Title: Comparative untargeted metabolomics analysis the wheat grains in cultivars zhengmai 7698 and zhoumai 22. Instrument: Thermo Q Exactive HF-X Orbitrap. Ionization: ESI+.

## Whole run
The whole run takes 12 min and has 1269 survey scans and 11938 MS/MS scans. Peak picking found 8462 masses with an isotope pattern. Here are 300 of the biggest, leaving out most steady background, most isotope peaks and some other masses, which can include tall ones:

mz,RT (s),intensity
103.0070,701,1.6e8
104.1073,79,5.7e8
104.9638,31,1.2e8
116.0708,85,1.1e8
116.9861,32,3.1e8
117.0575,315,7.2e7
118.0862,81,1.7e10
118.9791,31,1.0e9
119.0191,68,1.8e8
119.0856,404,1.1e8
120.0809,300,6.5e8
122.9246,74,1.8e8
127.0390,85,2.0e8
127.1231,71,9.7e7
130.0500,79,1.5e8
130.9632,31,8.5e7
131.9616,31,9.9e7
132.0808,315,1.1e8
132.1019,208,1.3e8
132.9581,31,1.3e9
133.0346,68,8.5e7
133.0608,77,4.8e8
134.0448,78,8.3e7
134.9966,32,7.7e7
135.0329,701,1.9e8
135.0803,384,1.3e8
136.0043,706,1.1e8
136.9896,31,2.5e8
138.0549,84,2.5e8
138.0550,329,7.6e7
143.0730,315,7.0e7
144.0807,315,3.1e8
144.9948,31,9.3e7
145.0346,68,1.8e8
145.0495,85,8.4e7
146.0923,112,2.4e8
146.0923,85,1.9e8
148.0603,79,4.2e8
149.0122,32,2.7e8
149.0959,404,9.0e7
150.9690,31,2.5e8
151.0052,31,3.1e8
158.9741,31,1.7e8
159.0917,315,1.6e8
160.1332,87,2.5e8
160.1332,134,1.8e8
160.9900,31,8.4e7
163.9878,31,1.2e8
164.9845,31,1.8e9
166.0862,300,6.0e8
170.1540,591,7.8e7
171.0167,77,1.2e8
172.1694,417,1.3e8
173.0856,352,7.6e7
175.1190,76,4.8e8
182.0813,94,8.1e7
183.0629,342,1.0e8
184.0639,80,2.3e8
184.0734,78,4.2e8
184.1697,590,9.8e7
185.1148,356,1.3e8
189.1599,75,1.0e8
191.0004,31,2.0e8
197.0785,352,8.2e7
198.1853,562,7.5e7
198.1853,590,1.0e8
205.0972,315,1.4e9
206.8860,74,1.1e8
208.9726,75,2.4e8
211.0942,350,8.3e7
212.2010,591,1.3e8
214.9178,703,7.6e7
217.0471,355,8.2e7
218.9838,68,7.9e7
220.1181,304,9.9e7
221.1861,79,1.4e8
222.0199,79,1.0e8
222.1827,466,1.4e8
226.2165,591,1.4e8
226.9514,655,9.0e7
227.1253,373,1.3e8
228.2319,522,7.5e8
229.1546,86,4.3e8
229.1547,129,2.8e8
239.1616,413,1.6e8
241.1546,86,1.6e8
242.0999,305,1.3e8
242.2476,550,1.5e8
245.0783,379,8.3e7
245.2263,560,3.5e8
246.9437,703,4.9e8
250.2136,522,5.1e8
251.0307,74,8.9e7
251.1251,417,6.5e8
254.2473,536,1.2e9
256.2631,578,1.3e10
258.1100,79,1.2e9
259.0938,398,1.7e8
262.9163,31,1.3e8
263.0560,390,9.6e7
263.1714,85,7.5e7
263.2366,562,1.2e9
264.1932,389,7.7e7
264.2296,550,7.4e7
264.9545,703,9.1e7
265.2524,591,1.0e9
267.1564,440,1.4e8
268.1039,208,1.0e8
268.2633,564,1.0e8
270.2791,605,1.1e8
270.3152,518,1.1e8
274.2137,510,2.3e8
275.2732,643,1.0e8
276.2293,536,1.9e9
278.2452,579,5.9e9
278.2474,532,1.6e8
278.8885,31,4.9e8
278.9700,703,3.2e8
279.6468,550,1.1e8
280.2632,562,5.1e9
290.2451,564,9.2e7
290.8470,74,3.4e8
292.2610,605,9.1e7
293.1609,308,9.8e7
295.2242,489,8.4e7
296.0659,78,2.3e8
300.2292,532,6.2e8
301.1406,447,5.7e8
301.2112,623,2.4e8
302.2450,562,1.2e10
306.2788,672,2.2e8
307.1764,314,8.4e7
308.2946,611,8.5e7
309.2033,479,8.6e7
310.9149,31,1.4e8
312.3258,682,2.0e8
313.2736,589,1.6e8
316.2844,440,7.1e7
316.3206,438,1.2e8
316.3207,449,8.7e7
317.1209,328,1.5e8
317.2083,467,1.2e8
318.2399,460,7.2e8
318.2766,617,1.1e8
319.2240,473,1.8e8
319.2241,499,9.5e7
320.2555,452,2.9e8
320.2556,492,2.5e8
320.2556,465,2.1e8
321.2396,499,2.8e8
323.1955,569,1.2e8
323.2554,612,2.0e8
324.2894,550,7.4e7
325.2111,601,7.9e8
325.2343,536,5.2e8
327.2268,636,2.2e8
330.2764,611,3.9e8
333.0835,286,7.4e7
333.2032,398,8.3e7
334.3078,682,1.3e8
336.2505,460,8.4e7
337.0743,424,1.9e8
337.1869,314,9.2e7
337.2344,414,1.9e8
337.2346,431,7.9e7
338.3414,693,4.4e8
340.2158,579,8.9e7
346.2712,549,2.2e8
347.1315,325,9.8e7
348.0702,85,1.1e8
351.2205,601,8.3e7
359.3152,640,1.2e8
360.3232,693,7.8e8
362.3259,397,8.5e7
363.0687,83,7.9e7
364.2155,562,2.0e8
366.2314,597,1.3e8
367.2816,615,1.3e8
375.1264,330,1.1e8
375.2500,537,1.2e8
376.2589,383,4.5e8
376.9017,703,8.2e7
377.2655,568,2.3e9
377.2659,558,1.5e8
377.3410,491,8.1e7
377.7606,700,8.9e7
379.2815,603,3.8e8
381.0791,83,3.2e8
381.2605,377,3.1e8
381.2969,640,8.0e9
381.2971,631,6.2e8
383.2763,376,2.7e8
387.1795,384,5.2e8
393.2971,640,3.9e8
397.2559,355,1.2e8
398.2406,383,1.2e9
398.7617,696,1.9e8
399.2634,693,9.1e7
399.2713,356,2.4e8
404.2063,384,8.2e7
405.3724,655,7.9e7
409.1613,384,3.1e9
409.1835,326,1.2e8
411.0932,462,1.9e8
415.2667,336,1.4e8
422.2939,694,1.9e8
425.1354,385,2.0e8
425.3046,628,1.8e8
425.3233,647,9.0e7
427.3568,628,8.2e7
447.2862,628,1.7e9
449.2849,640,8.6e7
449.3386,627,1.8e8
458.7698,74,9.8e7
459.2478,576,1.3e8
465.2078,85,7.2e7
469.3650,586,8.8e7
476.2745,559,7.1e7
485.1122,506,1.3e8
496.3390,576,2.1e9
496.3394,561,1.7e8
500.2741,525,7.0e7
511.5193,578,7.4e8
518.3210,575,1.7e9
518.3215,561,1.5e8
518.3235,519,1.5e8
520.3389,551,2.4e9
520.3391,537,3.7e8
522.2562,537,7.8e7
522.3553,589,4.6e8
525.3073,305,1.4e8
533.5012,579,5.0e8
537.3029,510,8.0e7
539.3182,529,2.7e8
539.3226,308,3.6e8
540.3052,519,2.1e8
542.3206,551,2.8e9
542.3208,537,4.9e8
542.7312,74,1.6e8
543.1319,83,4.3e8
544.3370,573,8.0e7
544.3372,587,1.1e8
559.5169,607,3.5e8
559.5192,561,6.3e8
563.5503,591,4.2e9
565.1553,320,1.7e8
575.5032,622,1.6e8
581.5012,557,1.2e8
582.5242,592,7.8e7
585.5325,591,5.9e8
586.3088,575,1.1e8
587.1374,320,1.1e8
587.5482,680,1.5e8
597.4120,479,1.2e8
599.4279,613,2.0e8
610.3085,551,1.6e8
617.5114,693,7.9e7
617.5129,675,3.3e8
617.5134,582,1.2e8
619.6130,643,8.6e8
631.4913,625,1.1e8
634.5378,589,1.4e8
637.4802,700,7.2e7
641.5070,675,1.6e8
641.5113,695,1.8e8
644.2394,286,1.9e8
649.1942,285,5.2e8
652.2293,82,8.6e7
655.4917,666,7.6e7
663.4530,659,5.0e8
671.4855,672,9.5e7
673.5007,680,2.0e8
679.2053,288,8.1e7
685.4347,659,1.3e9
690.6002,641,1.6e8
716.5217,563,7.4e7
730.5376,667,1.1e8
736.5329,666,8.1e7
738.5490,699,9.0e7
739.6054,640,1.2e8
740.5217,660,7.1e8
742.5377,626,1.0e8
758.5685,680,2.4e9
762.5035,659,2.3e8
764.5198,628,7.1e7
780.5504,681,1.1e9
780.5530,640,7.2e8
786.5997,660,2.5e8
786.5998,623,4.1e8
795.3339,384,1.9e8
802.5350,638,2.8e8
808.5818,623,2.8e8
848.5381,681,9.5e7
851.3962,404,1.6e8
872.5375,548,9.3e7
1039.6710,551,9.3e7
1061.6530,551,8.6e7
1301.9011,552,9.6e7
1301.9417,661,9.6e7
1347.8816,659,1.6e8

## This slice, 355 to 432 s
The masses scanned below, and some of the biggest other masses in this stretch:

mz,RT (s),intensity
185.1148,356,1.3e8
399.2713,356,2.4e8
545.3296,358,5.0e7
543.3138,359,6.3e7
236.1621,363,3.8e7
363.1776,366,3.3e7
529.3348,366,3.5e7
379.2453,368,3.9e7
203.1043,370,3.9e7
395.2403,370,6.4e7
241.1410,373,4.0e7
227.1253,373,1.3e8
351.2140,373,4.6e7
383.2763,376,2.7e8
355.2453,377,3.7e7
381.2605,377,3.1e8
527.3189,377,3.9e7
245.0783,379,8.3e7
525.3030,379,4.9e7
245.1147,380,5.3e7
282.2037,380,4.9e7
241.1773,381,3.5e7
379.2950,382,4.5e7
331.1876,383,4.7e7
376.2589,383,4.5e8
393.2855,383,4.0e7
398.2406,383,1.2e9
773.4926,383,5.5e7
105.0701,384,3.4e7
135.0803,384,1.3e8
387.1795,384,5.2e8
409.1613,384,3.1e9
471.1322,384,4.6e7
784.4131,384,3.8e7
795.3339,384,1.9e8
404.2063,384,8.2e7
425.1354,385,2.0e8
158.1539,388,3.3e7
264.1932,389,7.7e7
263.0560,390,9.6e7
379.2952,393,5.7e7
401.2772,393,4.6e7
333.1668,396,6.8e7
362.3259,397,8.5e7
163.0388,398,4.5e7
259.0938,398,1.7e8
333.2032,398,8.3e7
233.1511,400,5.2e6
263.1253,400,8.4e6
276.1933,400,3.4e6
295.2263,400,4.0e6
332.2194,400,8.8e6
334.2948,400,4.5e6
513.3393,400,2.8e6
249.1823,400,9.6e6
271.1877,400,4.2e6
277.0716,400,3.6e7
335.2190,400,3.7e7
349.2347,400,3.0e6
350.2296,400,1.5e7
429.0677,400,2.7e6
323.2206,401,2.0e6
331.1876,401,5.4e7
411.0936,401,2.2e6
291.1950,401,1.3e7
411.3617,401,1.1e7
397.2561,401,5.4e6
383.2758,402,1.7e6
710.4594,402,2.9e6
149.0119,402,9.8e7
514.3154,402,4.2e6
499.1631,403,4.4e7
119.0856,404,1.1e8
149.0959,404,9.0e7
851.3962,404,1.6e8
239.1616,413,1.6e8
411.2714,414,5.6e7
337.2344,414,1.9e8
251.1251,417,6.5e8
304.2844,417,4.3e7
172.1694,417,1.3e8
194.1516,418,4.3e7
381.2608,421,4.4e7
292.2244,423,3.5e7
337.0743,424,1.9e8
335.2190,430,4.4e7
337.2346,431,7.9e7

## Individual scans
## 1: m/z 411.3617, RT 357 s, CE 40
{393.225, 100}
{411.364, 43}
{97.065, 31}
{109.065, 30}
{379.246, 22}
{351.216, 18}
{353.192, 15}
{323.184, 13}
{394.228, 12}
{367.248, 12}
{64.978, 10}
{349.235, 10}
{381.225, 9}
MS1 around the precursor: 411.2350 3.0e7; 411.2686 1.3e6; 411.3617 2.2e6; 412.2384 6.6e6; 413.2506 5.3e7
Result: Tentative composition C29H47O+. The spectrum may be mixed.

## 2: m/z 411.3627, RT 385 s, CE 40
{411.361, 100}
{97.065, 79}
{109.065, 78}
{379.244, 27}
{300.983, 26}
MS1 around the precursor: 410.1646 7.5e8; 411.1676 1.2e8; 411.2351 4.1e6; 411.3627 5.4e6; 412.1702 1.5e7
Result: Likely formula C29H46O ([M+H]+, ion C29H47O+). Estimated probability 0.71. The spectrum may be mixed.
Fragment ions: m/z 97.065 C6H9O+; m/z 109.065 C7H9O+; m/z 411.361 C29H47O+ precursor

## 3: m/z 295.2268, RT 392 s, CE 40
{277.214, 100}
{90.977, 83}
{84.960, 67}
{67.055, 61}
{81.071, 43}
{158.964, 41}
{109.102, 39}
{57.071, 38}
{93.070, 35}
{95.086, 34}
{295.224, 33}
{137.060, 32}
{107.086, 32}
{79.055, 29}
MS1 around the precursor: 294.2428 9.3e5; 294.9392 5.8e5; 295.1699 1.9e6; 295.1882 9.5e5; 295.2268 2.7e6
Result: The ion is C18H31O3+. Estimated probability 1.00. The spectrum may be mixed.
Fragment ions: m/z 57.071 C4H9+; m/z 67.055 C5H7+; m/z 79.055 C6H7+; m/z 81.071 C6H9+; m/z 93.070 C7H9+; m/z 95.086 C7H11+; m/z 107.086 C8H11+; m/z 109.102 C8H13+; m/z 137.060 C8H9O2+; m/z 295.224 C18H31O3+ precursor

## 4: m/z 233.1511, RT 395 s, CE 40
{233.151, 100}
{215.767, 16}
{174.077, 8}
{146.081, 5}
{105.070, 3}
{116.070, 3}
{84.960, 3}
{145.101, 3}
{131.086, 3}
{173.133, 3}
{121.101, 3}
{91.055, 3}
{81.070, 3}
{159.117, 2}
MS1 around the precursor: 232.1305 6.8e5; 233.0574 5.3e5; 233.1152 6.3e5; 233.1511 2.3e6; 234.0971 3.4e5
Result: Small ions: 159.117 C12H15+, 146.081 C6H12NO3+, 121.101 C9H13+, 116.070 C5H10NO2+, 81.070 C6H9+.

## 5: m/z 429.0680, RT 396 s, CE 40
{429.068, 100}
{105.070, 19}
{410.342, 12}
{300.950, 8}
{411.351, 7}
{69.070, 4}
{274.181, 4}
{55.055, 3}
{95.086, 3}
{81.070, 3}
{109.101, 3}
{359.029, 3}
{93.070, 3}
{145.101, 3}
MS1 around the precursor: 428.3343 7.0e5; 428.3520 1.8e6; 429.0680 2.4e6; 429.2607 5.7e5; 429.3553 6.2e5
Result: Small ions: 145.101 C11H13+, 109.101 C8H13+, 105.070 C8H9+, 95.086 C7H11+, 93.070 C7H9+, 81.070 C6H9+, 69.070 C5H9+, 55.055 C4H7+. The spectrum may be mixed.

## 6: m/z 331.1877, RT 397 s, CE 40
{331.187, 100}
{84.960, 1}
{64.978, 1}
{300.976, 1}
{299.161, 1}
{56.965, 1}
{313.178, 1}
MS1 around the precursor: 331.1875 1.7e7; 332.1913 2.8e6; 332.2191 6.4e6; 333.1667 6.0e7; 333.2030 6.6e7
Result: Tentative composition C18H28NaO4+. A better scan would help confirm this.

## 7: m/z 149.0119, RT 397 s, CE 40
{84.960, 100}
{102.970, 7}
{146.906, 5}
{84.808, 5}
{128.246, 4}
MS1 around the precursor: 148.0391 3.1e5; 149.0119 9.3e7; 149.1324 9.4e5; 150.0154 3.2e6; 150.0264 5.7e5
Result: Probably not a sample metabolite as such: calcium adduct ion, CaC3H9O4+. A better scan would help confirm this. Estimated probability 0.94.

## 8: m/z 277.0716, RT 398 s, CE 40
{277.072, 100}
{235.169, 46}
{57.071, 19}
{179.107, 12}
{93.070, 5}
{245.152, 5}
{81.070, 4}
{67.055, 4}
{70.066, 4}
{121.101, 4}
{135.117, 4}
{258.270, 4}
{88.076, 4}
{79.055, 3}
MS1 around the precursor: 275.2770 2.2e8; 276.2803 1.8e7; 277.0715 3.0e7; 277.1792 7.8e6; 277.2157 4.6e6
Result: Small ions: 93.070 C7H9+, 88.076 C4H10NO+, 81.070 C6H9+, 79.055 C6H7+, 70.066 C4H8N+, 67.055 C5H7+, 57.071 C4H9+.

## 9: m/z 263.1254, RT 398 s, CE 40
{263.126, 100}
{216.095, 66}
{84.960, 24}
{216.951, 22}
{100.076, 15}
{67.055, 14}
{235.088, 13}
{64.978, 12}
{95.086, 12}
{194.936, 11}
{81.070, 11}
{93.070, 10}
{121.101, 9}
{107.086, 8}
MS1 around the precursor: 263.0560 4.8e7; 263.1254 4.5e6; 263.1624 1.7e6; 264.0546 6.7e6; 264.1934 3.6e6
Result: Small ions: 121.101 C9H13+, 107.086 C8H11+, 95.086 C7H11+, 93.070 C7H9+, 81.070 C6H9+, 67.055 C5H7+. The spectrum may be mixed.

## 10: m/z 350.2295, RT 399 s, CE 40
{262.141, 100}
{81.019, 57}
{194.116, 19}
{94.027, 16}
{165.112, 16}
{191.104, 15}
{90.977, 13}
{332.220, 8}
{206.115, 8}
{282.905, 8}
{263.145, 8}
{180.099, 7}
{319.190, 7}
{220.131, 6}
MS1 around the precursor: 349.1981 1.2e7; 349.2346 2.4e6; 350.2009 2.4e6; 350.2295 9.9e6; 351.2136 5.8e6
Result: Formula candidates: C18H33NNaO4+ 0.14.

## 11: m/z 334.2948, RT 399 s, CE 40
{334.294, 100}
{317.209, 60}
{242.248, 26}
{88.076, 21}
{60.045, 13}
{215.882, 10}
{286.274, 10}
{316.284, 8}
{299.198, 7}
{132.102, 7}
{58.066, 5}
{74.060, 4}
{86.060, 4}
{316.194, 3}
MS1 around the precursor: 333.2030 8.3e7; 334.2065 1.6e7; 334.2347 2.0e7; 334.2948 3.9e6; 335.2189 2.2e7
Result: Tentative composition C18H40NO4+. The spectrum may be mixed.

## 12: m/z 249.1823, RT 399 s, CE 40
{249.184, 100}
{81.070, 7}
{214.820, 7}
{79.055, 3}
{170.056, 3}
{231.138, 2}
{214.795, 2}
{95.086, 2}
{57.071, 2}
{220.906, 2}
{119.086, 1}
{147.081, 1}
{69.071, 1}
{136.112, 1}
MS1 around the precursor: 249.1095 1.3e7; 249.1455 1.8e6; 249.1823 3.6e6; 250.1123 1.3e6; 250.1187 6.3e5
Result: Small ions: 95.086 C7H11+, 81.070 C6H9+, 69.071 C5H9+, 57.071 C4H9+. The spectrum may be mixed.

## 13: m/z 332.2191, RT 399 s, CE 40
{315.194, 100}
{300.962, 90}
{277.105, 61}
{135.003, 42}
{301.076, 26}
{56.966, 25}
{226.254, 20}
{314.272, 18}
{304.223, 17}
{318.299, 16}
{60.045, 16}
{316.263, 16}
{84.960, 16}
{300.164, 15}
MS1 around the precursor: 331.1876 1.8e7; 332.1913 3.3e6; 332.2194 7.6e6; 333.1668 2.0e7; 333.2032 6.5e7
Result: Mass differences fit NH3 to 315.194. Small ions: 60.045 C2H6NO+.

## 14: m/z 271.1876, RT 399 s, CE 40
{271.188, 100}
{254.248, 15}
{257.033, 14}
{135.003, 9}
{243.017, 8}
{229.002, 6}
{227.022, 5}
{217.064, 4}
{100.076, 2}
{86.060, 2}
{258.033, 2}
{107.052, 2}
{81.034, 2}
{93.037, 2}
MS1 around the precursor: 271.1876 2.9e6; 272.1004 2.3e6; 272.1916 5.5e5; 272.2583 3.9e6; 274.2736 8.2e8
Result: Not annotated.

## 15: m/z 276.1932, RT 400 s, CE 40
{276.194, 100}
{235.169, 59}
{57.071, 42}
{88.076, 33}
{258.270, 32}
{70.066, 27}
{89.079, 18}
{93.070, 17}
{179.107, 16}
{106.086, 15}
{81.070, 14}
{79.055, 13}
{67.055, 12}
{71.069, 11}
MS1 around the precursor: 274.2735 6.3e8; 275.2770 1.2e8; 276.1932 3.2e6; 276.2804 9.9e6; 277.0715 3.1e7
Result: Small ions: 106.086 C4H12NO2+, 93.070 C7H9+, 88.076 C4H10NO+, 81.070 C6H9+, 79.055 C6H7+, 70.066 C4H8N+, 67.055 C5H7+, 57.071 C4H9+. The spectrum may be mixed.

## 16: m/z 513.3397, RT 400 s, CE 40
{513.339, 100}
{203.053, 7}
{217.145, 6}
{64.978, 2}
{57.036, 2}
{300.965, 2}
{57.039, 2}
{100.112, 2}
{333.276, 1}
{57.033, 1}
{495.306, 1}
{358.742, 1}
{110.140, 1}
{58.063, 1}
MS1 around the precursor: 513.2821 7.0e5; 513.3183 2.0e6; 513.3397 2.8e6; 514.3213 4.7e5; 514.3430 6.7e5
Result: The ion is C26H50NaO8+. A better scan would help confirm this.

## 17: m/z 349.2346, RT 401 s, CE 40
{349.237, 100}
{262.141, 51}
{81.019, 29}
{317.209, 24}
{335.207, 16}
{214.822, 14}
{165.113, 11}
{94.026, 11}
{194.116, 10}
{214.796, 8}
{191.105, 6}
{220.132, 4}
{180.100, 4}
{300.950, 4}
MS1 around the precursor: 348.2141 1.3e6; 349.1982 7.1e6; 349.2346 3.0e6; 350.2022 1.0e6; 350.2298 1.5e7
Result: Mass differences fit CH4O to 317.209. The spectrum may be mixed.

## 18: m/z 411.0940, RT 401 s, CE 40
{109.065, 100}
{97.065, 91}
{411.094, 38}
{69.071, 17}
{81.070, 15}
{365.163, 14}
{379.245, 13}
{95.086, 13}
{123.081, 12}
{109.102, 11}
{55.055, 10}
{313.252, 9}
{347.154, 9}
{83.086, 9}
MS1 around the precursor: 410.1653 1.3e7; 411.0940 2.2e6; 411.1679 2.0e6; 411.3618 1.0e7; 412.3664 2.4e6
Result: Small ions: 109.102 C8H13+, 109.065 C7H9O+, 97.065 C6H9O+, 95.086 C7H11+, 83.086 C6H11+, 81.070 C6H9+, 69.071 C5H9+, 55.055 C4H7+. Formula candidates: C18H19O11+ 0.26. The spectrum may be mixed.

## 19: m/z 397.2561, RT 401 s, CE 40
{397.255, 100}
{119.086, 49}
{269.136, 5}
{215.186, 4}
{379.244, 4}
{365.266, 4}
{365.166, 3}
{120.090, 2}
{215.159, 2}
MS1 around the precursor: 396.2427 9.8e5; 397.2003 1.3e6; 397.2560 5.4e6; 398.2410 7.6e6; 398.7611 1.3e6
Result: Small ions: 119.086 C9H11+.

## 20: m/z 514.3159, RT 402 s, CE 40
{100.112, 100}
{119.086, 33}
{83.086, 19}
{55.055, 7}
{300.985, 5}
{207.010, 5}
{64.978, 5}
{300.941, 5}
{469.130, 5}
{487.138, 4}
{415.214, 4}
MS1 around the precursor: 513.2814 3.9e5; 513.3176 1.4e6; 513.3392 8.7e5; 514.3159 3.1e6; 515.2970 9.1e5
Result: Tentative composition C30H44NO6+. Estimated probability 0.81.
Fragment ions: m/z 55.055 C4H7+; m/z 83.086 C6H11+; m/z 100.112 C6H14N+; m/z 119.086 C9H11+; m/z 415.214 C24H31O6+ (C6H13N lost)

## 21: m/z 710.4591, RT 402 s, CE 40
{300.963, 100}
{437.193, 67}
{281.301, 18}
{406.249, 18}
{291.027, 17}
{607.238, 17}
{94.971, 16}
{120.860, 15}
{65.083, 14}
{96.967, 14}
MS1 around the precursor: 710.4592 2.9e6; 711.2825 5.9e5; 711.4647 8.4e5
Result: Formula candidates: C35H69NO11P+ 0.44.

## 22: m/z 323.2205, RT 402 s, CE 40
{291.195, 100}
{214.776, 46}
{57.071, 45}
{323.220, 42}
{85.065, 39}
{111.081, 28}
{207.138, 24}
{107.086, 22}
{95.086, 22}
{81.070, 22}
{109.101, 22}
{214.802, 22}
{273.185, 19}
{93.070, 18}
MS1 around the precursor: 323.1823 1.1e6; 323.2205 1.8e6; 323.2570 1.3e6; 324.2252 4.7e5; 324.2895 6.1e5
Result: Tentatively the lipid FA 18:4;O2 methyl ester (C19H30O4, [M+H]+). Estimated probability 0.57. The spectrum may be mixed.
Fragment ions: m/z 57.071 C4H9+; m/z 81.070 C6H9+; m/z 85.065 C5H9O+; m/z 93.070 C7H9+; m/z 95.086 C7H11+; m/z 107.086 C8H11+; m/z 109.101 C8H13+; m/z 111.081 C7H11O+; m/z 207.138 C13H19O2+; m/z 273.185 C18H25O2+; m/z 291.195 C18H27O3+ (CH4O lost); m/z 323.220 C19H31O4+ precursor

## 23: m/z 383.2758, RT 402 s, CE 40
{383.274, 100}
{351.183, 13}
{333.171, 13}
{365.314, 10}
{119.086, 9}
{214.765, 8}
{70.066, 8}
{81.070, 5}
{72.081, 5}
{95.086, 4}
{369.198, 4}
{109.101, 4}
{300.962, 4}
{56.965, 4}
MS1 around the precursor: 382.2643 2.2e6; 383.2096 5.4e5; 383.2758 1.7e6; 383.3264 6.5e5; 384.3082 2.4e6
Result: Small ions: 119.086 C9H11+, 109.101 C8H13+, 95.086 C7H11+, 81.070 C6H9+, 72.081 C4H10N+, 70.066 C4H8N+.

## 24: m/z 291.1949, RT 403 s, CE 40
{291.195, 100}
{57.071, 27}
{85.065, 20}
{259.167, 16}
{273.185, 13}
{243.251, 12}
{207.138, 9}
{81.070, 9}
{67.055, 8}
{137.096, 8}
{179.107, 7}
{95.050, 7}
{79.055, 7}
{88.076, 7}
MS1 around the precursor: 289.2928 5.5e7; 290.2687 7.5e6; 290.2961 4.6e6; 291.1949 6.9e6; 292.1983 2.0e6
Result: The ion is C18H27O3+. A better scan would help confirm this. Estimated probability 0.97.
Fragment ions: m/z 57.071 C4H9+; m/z 67.055 C5H7+; m/z 79.055 C6H7+; m/z 81.070 C6H9+; m/z 85.065 C5H9O+; m/z 95.050 C6H7O+; m/z 137.096 C9H13O+; m/z 179.107 C11H15O2+; m/z 207.138 C13H19O2+ (C5H8O lost); m/z 273.185 C18H25O2+ (H2O lost); m/z 291.195 C18H27O3+ precursor

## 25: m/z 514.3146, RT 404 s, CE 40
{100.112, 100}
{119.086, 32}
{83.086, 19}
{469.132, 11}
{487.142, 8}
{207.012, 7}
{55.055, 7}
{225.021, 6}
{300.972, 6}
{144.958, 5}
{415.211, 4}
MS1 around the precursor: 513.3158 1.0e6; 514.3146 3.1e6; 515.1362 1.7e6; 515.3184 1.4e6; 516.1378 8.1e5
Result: Tentative composition C30H44NO6+. Estimated probability 0.81.
Fragment ions: m/z 55.055 C4H7+; m/z 83.086 C6H11+; m/z 100.112 C6H14N+; m/z 119.086 C9H11+; m/z 415.211 C24H31O6+ (C6H13N lost)

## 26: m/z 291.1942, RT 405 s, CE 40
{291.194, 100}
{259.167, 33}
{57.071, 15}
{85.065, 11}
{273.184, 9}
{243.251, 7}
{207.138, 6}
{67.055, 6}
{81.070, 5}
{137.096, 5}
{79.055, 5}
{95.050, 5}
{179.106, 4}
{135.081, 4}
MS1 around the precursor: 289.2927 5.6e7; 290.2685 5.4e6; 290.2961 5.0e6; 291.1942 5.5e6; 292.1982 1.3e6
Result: Mass differences fit H2O to 273.184. Small ions: 95.050 C6H7O+, 85.065 C5H9O+, 81.070 C6H9+, 79.055 C6H7+, 67.055 C5H7+, 57.071 C4H9+.

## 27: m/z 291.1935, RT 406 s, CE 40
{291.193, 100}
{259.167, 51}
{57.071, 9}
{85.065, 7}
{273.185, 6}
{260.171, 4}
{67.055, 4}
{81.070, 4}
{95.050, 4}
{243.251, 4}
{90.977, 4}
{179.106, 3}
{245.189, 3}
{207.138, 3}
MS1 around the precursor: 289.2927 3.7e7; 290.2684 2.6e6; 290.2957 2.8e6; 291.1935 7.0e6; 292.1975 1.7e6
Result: Mass differences fit H2O to 273.185. Small ions: 95.050 C6H7O+, 85.065 C5H9O+, 81.070 C6H9+, 67.055 C5H7+, 57.071 C4H9+.

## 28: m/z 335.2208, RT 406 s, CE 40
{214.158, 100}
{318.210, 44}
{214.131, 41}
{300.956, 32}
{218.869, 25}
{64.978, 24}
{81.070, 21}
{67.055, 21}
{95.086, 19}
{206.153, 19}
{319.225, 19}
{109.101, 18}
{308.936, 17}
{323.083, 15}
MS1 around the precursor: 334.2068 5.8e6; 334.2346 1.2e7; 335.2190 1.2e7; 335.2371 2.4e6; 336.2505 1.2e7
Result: Tentative composition C20H31O4+.

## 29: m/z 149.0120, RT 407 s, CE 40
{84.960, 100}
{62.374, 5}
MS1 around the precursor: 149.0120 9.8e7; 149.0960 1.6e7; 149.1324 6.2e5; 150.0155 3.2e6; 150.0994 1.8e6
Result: Probably not a sample metabolite as such: calcium adduct ion, CaC3H9O4+. A better scan would help confirm this. Estimated probability 0.94.

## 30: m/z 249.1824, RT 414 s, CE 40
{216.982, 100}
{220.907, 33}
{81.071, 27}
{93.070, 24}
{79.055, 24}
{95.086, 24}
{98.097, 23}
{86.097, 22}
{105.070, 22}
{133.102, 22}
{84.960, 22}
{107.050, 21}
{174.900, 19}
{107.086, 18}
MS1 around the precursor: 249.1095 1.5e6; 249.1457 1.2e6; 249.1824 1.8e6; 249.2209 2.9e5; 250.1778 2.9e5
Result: Small ions: 98.097 C6H12N+, 95.086 C7H11+, 86.097 C5H12N+, 81.071 C6H9+. The spectrum may be mixed.

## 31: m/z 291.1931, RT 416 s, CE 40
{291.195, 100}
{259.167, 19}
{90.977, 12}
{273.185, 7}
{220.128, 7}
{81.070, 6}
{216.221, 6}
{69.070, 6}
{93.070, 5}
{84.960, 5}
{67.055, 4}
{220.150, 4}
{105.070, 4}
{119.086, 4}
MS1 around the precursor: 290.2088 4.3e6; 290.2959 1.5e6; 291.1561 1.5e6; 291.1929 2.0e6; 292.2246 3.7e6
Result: Mass differences fit CH4O to 259.167. Small ions: 93.070 C7H9+, 81.070 C6H9+, 69.070 C5H9+, 67.055 C5H7+. The spectrum may be mixed.

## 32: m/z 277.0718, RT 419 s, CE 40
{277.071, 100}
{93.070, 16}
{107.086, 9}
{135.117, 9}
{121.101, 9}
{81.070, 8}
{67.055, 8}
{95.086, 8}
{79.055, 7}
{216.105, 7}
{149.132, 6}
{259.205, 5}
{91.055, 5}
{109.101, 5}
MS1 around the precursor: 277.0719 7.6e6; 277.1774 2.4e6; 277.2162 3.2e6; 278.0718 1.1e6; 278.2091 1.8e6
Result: Tentative composition C14H13O6+. The call may need more than this one scan.

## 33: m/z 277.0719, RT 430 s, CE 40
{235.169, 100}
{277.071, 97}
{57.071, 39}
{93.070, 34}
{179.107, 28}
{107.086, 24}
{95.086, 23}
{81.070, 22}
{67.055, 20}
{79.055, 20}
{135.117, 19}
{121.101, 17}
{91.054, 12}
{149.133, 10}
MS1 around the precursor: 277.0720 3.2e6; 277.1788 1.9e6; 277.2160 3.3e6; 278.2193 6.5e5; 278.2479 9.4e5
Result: Tentative composition C14H13O6+. The call may need more than this one scan. The spectrum may be mixed.

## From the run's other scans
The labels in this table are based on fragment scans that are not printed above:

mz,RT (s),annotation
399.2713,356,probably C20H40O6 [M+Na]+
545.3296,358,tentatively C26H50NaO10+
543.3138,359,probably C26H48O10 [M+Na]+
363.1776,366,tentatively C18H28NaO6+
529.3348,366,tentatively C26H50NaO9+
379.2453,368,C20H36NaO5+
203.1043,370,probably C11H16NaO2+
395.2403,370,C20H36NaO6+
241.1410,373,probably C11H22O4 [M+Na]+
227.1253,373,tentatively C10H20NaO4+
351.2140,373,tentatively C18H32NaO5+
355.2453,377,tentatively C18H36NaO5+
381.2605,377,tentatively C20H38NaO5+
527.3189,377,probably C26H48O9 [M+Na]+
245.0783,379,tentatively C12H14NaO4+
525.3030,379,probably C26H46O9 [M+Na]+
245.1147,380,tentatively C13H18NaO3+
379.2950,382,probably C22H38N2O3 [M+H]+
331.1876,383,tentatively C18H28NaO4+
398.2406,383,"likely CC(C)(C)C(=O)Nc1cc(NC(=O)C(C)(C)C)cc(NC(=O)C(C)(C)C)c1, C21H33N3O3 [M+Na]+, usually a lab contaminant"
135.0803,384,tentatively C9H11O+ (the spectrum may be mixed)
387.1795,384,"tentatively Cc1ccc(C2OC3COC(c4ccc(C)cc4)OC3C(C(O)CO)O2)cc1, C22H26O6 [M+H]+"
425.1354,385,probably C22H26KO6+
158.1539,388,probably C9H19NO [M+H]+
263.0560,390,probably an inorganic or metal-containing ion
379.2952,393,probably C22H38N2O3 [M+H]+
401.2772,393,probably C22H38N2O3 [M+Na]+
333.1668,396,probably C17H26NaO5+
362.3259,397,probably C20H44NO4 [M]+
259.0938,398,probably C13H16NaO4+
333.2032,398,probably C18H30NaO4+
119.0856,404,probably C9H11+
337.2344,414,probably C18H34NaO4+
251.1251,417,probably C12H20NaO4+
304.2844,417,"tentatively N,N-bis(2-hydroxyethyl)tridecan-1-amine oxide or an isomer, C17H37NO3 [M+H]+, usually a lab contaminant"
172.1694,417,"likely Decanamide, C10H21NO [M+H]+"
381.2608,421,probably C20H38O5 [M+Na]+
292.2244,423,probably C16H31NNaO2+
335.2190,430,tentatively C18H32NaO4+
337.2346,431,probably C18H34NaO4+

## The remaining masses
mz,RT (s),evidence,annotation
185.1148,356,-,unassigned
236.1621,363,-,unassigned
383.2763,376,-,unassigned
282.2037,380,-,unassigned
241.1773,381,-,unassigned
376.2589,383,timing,"probably [M+H]+ of the molecule that gives 398.2406 (C21H33N3O3), usually a lab contaminant"
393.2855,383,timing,"probably [M+NH4]+ of the molecule that gives 398.2406 (C21H33N3O3), usually a lab contaminant"
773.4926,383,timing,"probably [2M+Na]+ of the molecule that gives 398.2406 (C21H33N3O3), usually a lab contaminant"
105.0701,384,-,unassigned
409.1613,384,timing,probably [M+Na]+ of the molecule that gives 387.1795 (C22H26O6)
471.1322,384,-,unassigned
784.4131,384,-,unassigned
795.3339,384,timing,probably [2M+Na]+ of the molecule that gives 387.1795 (C22H26O6)
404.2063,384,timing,probably [M+NH4]+ of the molecule that gives 387.1795 (C22H26O6)
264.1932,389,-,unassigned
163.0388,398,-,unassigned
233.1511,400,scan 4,unassigned
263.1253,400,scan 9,unassigned
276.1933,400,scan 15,unassigned
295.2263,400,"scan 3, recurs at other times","C18H31O3+ (the spectrum may be mixed) (perhaps background, or a peak's tail)"
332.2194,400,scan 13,unassigned
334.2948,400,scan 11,tentatively C18H40NO4+ (the spectrum may be mixed)
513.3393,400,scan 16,probably C26H50NaO8+
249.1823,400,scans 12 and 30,unassigned
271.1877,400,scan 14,unassigned
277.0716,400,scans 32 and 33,tentatively C14H13O6+
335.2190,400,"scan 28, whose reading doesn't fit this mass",unassigned
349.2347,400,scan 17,unassigned
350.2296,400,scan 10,unassigned
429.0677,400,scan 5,unassigned
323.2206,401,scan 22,"tentatively FA 18:4;O2 methyl ester, C19H30O4 [M+H]+ (the spectrum may be mixed)"
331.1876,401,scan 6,tentatively C18H28NaO4+
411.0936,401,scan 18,unassigned
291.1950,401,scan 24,probably C18H27O3+
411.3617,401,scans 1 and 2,probably C29H46O [M+H]+ (the spectrum may be mixed)
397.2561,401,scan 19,unassigned
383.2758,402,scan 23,unassigned
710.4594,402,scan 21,unassigned
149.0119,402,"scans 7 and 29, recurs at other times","probably a calcium adduct ion (perhaps background, or a peak's tail)"
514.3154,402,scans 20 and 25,tentatively C30H44NO6+
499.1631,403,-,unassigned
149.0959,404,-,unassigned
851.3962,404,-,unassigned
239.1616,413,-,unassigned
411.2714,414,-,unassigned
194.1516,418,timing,probably [M+Na]+ of the molecule that gives 172.1694 (likely Decanamide)
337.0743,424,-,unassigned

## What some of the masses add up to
- At 383 s, 4 masses probably come from one molecule, likely CC(C)(C)C(=O)Nc1cc(NC(=O)C(C)(C)C)cc(NC(=O)C(C)(C)C)c1 (C21H33N3O3), usually a lab contaminant: 398.2406 [M+Na]+, 376.2589 [M+H]+, 393.2855 [M+NH4]+ and 773.4926 [2M+Na]+.
- At 384 s, 4 masses probably come from one molecule, tentatively Cc1ccc(C2OC3COC(c4ccc(C)cc4)OC3C(C(O)CO)O2)cc1 (C22H26O6): 387.1795 [M+H]+, 409.1613 [M+Na]+, 404.2063 [M+NH4]+ and 795.3339 [2M+Na]+.
- At 417 s, 2 masses probably come from one molecule, likely Decanamide (C10H21NO): 172.1694 [M+H]+ and 194.1516 [M+Na]+.